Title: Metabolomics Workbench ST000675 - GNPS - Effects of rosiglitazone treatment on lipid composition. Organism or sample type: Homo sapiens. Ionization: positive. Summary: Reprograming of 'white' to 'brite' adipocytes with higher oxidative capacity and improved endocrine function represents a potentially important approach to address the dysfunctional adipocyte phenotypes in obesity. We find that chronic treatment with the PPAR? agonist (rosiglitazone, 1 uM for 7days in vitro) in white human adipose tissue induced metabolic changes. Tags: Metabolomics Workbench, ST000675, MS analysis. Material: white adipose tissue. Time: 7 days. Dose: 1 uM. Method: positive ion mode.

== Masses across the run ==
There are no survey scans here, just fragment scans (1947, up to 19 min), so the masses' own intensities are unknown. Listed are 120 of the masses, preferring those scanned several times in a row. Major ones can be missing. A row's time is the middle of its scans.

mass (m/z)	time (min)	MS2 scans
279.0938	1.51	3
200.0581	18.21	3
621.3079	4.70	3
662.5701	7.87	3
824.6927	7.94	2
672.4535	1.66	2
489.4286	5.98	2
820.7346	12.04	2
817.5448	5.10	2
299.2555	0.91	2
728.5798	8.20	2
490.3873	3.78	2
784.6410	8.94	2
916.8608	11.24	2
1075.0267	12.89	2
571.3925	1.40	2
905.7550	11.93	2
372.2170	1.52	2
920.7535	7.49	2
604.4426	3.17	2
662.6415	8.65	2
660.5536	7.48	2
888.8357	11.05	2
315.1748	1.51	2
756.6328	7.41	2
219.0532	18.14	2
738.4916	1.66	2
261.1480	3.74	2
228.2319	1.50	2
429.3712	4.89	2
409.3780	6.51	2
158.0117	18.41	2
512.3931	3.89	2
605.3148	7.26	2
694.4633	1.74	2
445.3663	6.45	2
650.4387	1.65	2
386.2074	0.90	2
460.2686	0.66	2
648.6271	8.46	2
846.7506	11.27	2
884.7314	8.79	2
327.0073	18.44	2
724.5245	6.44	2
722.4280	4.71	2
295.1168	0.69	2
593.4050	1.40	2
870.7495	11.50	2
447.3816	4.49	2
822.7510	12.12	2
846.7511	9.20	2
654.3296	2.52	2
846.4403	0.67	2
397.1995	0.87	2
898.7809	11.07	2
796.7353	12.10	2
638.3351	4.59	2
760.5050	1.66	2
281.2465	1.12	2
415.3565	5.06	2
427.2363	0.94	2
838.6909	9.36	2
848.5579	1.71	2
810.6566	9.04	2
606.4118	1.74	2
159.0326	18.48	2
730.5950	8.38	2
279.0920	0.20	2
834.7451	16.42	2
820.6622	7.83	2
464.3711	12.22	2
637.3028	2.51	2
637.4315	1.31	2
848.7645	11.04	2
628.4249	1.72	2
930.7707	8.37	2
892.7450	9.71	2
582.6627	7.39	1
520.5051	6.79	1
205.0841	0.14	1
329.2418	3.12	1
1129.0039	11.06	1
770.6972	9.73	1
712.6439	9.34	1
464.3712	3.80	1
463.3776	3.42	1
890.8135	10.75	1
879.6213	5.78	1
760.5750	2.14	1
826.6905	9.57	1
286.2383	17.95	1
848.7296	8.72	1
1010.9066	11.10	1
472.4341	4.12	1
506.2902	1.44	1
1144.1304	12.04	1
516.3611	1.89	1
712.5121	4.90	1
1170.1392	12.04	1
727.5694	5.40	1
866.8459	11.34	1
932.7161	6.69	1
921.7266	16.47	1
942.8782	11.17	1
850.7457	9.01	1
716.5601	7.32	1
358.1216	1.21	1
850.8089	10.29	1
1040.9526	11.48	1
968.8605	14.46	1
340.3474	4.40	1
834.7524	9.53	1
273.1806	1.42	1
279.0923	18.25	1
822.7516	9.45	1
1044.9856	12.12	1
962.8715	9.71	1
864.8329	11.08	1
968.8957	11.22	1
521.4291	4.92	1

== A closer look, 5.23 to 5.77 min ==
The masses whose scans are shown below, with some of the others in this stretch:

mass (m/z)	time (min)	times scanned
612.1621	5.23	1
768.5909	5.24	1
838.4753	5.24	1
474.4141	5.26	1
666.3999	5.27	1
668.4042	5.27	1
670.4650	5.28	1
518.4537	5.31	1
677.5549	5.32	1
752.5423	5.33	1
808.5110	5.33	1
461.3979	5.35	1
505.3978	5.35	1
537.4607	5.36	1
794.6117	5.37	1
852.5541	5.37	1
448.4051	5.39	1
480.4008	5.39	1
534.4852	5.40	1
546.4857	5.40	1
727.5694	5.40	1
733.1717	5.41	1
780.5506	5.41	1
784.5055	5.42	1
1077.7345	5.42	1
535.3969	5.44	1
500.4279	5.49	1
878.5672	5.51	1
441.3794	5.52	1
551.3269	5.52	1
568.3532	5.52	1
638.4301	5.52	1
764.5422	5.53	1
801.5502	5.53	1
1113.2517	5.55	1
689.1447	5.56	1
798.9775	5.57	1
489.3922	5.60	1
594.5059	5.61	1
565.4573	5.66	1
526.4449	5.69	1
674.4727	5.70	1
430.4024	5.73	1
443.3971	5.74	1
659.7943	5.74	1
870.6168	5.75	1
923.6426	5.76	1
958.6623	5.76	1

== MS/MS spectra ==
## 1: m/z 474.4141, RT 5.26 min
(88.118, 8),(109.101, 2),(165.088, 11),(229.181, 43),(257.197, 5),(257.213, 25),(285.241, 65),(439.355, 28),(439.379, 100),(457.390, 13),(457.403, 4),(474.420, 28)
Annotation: diacylglycerol; DG 24:0; C27H52O5; [M+NH4]+.
Fragment ions: 229.181 = C13H25O3+; 257.213 = C15H29O3+; 285.241 = C17H33O3+ (C10H23NO2 lost); 439.379 = C27H51O4+ (H2O + NH3 lost); 457.390 = C27H53O5+ (NH3 lost); 474.420 = precursor

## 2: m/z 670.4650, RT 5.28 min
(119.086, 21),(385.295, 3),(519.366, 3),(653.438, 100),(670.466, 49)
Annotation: Likely formula C40H60O7 ([M+NH4]+, ion C40H64NO7+).
Fragment ions: 119.086 = C9H11+; 653.438 = C40H61O7+ (NH3 lost); 670.466 = precursor

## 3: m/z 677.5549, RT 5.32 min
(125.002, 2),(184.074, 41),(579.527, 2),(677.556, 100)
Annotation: Likely the lipid SM 32:0;O2 (C37H77N2O6P, [M+H]+).
Fragment ions: 184.074 = C5H15NO4P+; 579.527 = C32H72N2O4P+ (C5H6O2 lost); 677.556 = precursor

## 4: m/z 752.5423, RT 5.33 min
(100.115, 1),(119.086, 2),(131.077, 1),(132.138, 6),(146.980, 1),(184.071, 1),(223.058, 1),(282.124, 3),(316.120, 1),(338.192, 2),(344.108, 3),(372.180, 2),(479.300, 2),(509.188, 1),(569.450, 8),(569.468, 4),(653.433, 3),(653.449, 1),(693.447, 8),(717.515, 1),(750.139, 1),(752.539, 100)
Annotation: Small ions: 132.138 C7H18NO+, 119.086 C9H11+. No formula scored well. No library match.

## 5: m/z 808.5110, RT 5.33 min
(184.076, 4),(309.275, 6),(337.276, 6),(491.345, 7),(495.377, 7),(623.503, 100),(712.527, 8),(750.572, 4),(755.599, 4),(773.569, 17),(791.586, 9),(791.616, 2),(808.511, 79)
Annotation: [M+H]+ of PS 38:6, C44H74NO10P (rule-based lipid annotation). Only the total of carbons and double bonds is known.
Fragment ions: 337.276 = C21H37O3+; 808.511 = precursor

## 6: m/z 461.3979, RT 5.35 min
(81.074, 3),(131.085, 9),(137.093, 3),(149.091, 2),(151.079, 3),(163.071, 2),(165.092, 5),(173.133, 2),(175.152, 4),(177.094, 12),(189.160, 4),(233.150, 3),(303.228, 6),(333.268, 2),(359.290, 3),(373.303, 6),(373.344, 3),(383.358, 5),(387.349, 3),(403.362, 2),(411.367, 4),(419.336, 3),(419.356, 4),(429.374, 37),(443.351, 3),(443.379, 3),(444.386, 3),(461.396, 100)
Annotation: Best ion formula, uncertain: C30H53O3+.
Fragment ions: 131.085 = C10H11+; 165.092 = C10H13O2+; 173.133 = C13H17+; 373.344 = C26H45O+ (C4H8O2 lost); 419.356 = C27H47O3+ (C3H6 lost); 429.374 = C29H49O2+ (CH4O lost); 461.396 = precursor

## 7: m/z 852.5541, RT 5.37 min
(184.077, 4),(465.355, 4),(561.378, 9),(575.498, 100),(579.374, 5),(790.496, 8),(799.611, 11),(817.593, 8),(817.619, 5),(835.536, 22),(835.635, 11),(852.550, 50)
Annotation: Lipid: PI 34:2 (C43H79O13P, [M+NH4]+).
Fragment ions: 561.378 = C26H58O10P+; 835.536 = C43H80O13P+ (NH3 lost)

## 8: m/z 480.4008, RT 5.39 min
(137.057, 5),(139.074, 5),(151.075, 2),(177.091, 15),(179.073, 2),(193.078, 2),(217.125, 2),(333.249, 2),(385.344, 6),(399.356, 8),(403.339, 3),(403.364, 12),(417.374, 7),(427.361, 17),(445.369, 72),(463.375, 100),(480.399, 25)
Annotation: Likely formula C29H50O4 ([M+NH4]+, ion C29H54NO4+).
Fragment ions: 177.091 = C11H13O2+; 385.344 = C27H45O+; 417.374 = C28H49O2+ (CH5NO2 lost); 427.361 = C29H47O2+ (2 H2O + NH3 lost); 445.369 = C29H49O3+ (H2O + NH3 lost); 463.375 = C29H51O4+ (NH3 lost)
Possible structures for C29H50O4 [M+NH4]+ (probability): CC1=C(CCC(C)(O)CCCC(C)CCCC(C)CCCC(C)C)C(=O)C2(C)OC2(C)C1=O (16%); Alpha-Tocospiro A, CC(=O)C1(O)C(C)=C(C)C(=O)C12CCC(C)(CCCC(C)CCCC(C)CCCC(C)C)O2 (15%); CC1=C(C)C(=O)C2(CCC(C)(O)CCCC(C)CCCC(C)CCCC(C)C)OC2(C)C1=O (10%); CC1=C2CCC(C)(CCCC(C)CCCC(C)CCCC(C)C)OC23OC3(C)C(C)(O)C1=O (7%); CC(=O)C12OC(C)(CCCC(C)CCCC(C)CCCC(C)C)CCC1(O)C(=O)C(C)=C2C (5%); something else (47%)

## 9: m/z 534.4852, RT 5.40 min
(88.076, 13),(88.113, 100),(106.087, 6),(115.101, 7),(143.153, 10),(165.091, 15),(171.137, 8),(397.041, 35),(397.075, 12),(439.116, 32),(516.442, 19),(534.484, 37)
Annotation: Small ions: 106.087 C4H12NO2+, 88.113 C5H14N+, 88.076 C4H10NO+. No formula scored well. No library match.

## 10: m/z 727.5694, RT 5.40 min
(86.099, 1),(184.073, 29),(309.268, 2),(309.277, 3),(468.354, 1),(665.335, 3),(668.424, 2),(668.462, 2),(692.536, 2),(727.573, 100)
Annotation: Lipid: SM 36:3;O2 (C41H79N2O6P, [M+H]+). Only the total of carbons and double bonds is known.
Fragment ions: 184.073 = C5H15NO4P+; 309.277 = C20H37O2+; 692.536 = C41H75NO5P+ (H2O + NH3 lost); 727.573 = precursor

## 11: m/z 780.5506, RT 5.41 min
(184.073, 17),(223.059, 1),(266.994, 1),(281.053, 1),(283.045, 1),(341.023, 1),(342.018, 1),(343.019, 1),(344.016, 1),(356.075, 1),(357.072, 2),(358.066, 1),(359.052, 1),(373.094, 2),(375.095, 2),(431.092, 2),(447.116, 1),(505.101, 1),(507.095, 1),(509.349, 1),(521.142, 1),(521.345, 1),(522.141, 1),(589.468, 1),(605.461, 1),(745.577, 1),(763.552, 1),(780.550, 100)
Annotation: Lipid: PC 36:5 (C44H78NO8P, [M+H]+).
Fragment ions: 184.073 = C5H15NO4P+; 780.550 = precursor

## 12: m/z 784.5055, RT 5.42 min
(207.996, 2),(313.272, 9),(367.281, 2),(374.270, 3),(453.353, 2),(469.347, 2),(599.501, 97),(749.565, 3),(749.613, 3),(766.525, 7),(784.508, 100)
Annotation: phosphatidylserine; PS 36:4; C42H74NO10P; [M+H]+.
Fragment ions: 313.272 = C19H37O3+; 784.508 = precursor

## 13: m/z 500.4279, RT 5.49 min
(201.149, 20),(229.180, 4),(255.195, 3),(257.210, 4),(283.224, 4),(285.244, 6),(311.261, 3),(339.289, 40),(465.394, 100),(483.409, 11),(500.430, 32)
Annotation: [M+NH4]+ of DG 8:0_18:1, C29H54O5 (rule-based lipid annotation). Chain lengths come from the fragments; sn-positions and double-bond positions are open.
Fragment ions: 201.149 = C11H21O3+; 229.180 = C13H25O3+; 285.244 = C17H33O3+; 339.289 = C21H39O3+ (C8H19NO2 lost); 465.394 = C29H53O4+ (H2O + NH3 lost); 483.409 = C29H55O5+ (NH3 lost); 500.430 = precursor

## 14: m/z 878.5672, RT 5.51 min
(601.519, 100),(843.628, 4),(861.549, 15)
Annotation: Fragments are those of a phosphatidylinositol. Mass fits PI 36:3, C45H81O13P, as [M+NH4]+.
Fragment ions: 601.519 = C39H69O4+; 861.549 = C45H82O13P+ (NH3 lost)

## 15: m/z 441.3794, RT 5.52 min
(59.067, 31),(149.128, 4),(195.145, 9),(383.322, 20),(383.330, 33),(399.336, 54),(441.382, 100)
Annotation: Mass differences fit C3H6 to 399.336. Small ions: 149.128 C6H17N2O2+. No formula scored well. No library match.

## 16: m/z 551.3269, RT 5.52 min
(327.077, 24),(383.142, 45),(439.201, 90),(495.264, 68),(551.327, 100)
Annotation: [M+H]+ of C34H47O4P; best candidate, uncertain: bis(2,4-ditert-butylphenyl) phenyl phosphate, CC(C)(C)c1ccc(OP(=O)(Oc2ccccc2)Oc2ccc(C(C)(C)C)cc2C(C)(C)C)c(C(C)(C)C)c1.
Fragment ions: 327.077 = C18H16O4P+; 383.142 = C22H24O4P+ (C12H24 lost); 439.201 = C26H32O4P+ (C8H16 lost); 495.264 = C30H40O4P+ (C4H8 lost); 551.327 = precursor
Possible structures for C34H47O4P [M+H]+ (probability): bis(2,4-ditert-butylphenyl) phenyl phosphate, CC(C)(C)c1ccc(OP(=O)(Oc2ccccc2)Oc2ccc(C(C)(C)C)cc2C(C)(C)C)c(C(C)(C)C)c1 (55%); something else (45%)

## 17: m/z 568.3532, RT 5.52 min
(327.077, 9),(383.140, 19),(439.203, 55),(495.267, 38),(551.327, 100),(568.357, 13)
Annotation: Comes out with scan 16, and the two masses fit one molecule, C34H47O4P, as [M+H]+ there and [M+NH4]+ here. So this ion is probably C34H51NO4P+.
Fragment ions: 327.077 = C18H16O4P+; 383.140 = C22H24O4P+ (C12H27N lost); 439.203 = C26H32O4P+ (C8H19N lost); 495.267 = C30H40O4P+ (C4H11N lost); 551.327 = C34H48O4P+ (NH3 lost); 568.357 = precursor
Possible structures for C34H47O4P [M+NH4]+ (probability): bis(2,4-ditert-butylphenyl) phenyl phosphate, CC(C)(C)c1ccc(OP(=O)(Oc2ccccc2)Oc2ccc(C(C)(C)C)cc2C(C)(C)C)c(C(C)(C)C)c1 (22%); CC(C)(C)c1ccc(OP(=O)(Oc2ccc(C(C)(C)C)cc2)Oc2ccc(C(C)(C)C)cc2C(C)(C)C)cc1 (in silico) (12%); something else (66%)

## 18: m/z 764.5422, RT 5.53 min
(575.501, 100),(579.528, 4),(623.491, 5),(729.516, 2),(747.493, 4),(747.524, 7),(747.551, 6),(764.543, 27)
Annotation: [M+NH4]+ of PG 34:2, C40H75O10P (rule-based lipid annotation).
Fragment ions: 623.491 = C37H67O7+; 747.524 = C40H76O10P+ (NH3 lost); 764.543 = precursor

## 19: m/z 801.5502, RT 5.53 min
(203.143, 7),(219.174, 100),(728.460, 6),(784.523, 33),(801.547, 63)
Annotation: [M+NH4]+ of C48H69N3O6; best candidate, uncertain: Irganox 3114, CC(C)(C)c1cc(Cn2c(=O)n(Cc3cc(C(C)(C)C)c(O)c(C(C)(C)C)c3)c(=O)n(Cc3cc(C(C)(C)C)c(O)c(C(C)(C)C)c3)c2=O)cc(C(C)(C)C)c1O.
Fragment ions: 203.143 = C14H19O+; 219.174 = C15H23O+; 728.460 = C44H62N3O6+ (C4H11N lost); 784.523 = C48H70N3O6+ (NH3 lost); 801.547 = precursor
Possible structures for C48H69N3O6 [M+NH4]+ (probability): Irganox 3114, CC(C)(C)c1cc(Cn2c(=O)n(Cc3cc(C(C)(C)C)c(O)c(C(C)(C)C)c3)c(=O)n(Cc3cc(C(C)(C)C)c(O)c(C(C)(C)C)c3)c2=O)cc(C(C)(C)C)c1O (66%); something else (34%)

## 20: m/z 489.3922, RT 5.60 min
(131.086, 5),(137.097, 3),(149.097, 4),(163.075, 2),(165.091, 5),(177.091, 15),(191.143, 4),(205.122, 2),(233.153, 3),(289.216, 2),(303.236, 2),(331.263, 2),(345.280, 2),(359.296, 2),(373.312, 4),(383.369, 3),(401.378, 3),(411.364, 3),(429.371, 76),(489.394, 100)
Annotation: Composition C31H53O4+; not identified further.
Fragment ions: 131.086 = C10H11+; 137.097 = C9H13O+; 149.097 = C10H13O+; 165.091 = C10H13O2+; 177.091 = C11H13O2+; 191.143 = C13H19O+; 233.153 = C15H21O2+; 373.312 = C25H41O2+ (C6H12O2 lost); 401.378 = C28H49O+ (C3H4O3 lost); 429.371 = C29H49O2+ (C2H4O2 lost); 489.394 = precursor

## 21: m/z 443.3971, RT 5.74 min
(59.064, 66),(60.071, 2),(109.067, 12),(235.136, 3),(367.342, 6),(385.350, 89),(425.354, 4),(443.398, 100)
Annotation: Best ion formula, uncertain: C29H51N2O+.
Fragment ions: 385.350 = C27H45O+ (C2H6N2 lost); 443.398 = precursor

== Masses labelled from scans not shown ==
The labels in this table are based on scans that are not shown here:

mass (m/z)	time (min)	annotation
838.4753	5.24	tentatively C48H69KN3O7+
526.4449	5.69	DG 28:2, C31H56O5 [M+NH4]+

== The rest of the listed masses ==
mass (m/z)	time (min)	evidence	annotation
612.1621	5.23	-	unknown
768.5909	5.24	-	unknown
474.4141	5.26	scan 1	DG 24:0, C27H52O5 [M+NH4]+
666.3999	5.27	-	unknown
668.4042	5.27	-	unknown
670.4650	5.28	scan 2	probably C40H60O7 [M+NH4]+
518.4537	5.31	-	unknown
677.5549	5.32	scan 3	likely SM 32:0;O2, C37H77N2O6P [M+H]+
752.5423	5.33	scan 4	unknown
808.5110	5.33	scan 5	PS 38:6, C44H74NO10P [M+H]+
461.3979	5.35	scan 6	tentatively C30H53O3+
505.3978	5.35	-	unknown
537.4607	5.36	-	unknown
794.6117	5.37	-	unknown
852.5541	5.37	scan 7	PI 34:2, C43H79O13P [M+NH4]+
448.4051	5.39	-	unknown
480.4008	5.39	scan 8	probably C29H50O4 [M+NH4]+
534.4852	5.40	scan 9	unknown
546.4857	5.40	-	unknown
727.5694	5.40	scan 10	SM 36:3;O2, C41H79N2O6P [M+H]+
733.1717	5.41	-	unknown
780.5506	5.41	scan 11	PC 36:5, C44H78NO8P [M+H]+
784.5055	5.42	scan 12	PS 36:4, C42H74NO10P [M+H]+
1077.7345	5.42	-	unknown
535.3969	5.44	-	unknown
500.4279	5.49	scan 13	DG 8:0_18:1, C29H54O5 [M+NH4]+
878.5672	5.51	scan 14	PI 36:3, C45H81O13P [M+NH4]+
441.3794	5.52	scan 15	unknown
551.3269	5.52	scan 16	tentatively bis(2,4-ditert-butylphenyl) phenyl phosphate, C34H47O4P [M+H]+, usually a lab contaminant
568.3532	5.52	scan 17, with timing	probably [M+NH4]+ of the molecule that gives 551.3269 (tentatively bis(2,4-ditert-butylphenyl) phenyl phosphate), usually a lab contaminant
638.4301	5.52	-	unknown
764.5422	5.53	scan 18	PG 34:2 or its isomer BMP, C40H75O10P [M+NH4]+
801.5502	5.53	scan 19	tentatively Irganox 3114, C48H69N3O6 [M+NH4]+, usually a lab contaminant
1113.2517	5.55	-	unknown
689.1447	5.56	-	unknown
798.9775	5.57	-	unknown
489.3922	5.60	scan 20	C31H53O4+
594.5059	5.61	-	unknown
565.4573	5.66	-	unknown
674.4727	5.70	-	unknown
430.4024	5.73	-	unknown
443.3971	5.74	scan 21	tentatively C29H51N2O+
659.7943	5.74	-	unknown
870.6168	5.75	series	probably an ethoxylated polymer, in a series 44.026 Da apart in neutral mass
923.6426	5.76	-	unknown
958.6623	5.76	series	probably an ethoxylated polymer, in a series 44.026 Da apart in neutral mass

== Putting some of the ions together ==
- At 5.52 min, 2 masses probably come from one molecule, tentatively bis(2,4-ditert-butylphenyl) phenyl phosphate (C34H47O4P), usually a lab contaminant: 551.3269 [M+H]+ and 568.3532 [M+NH4]+.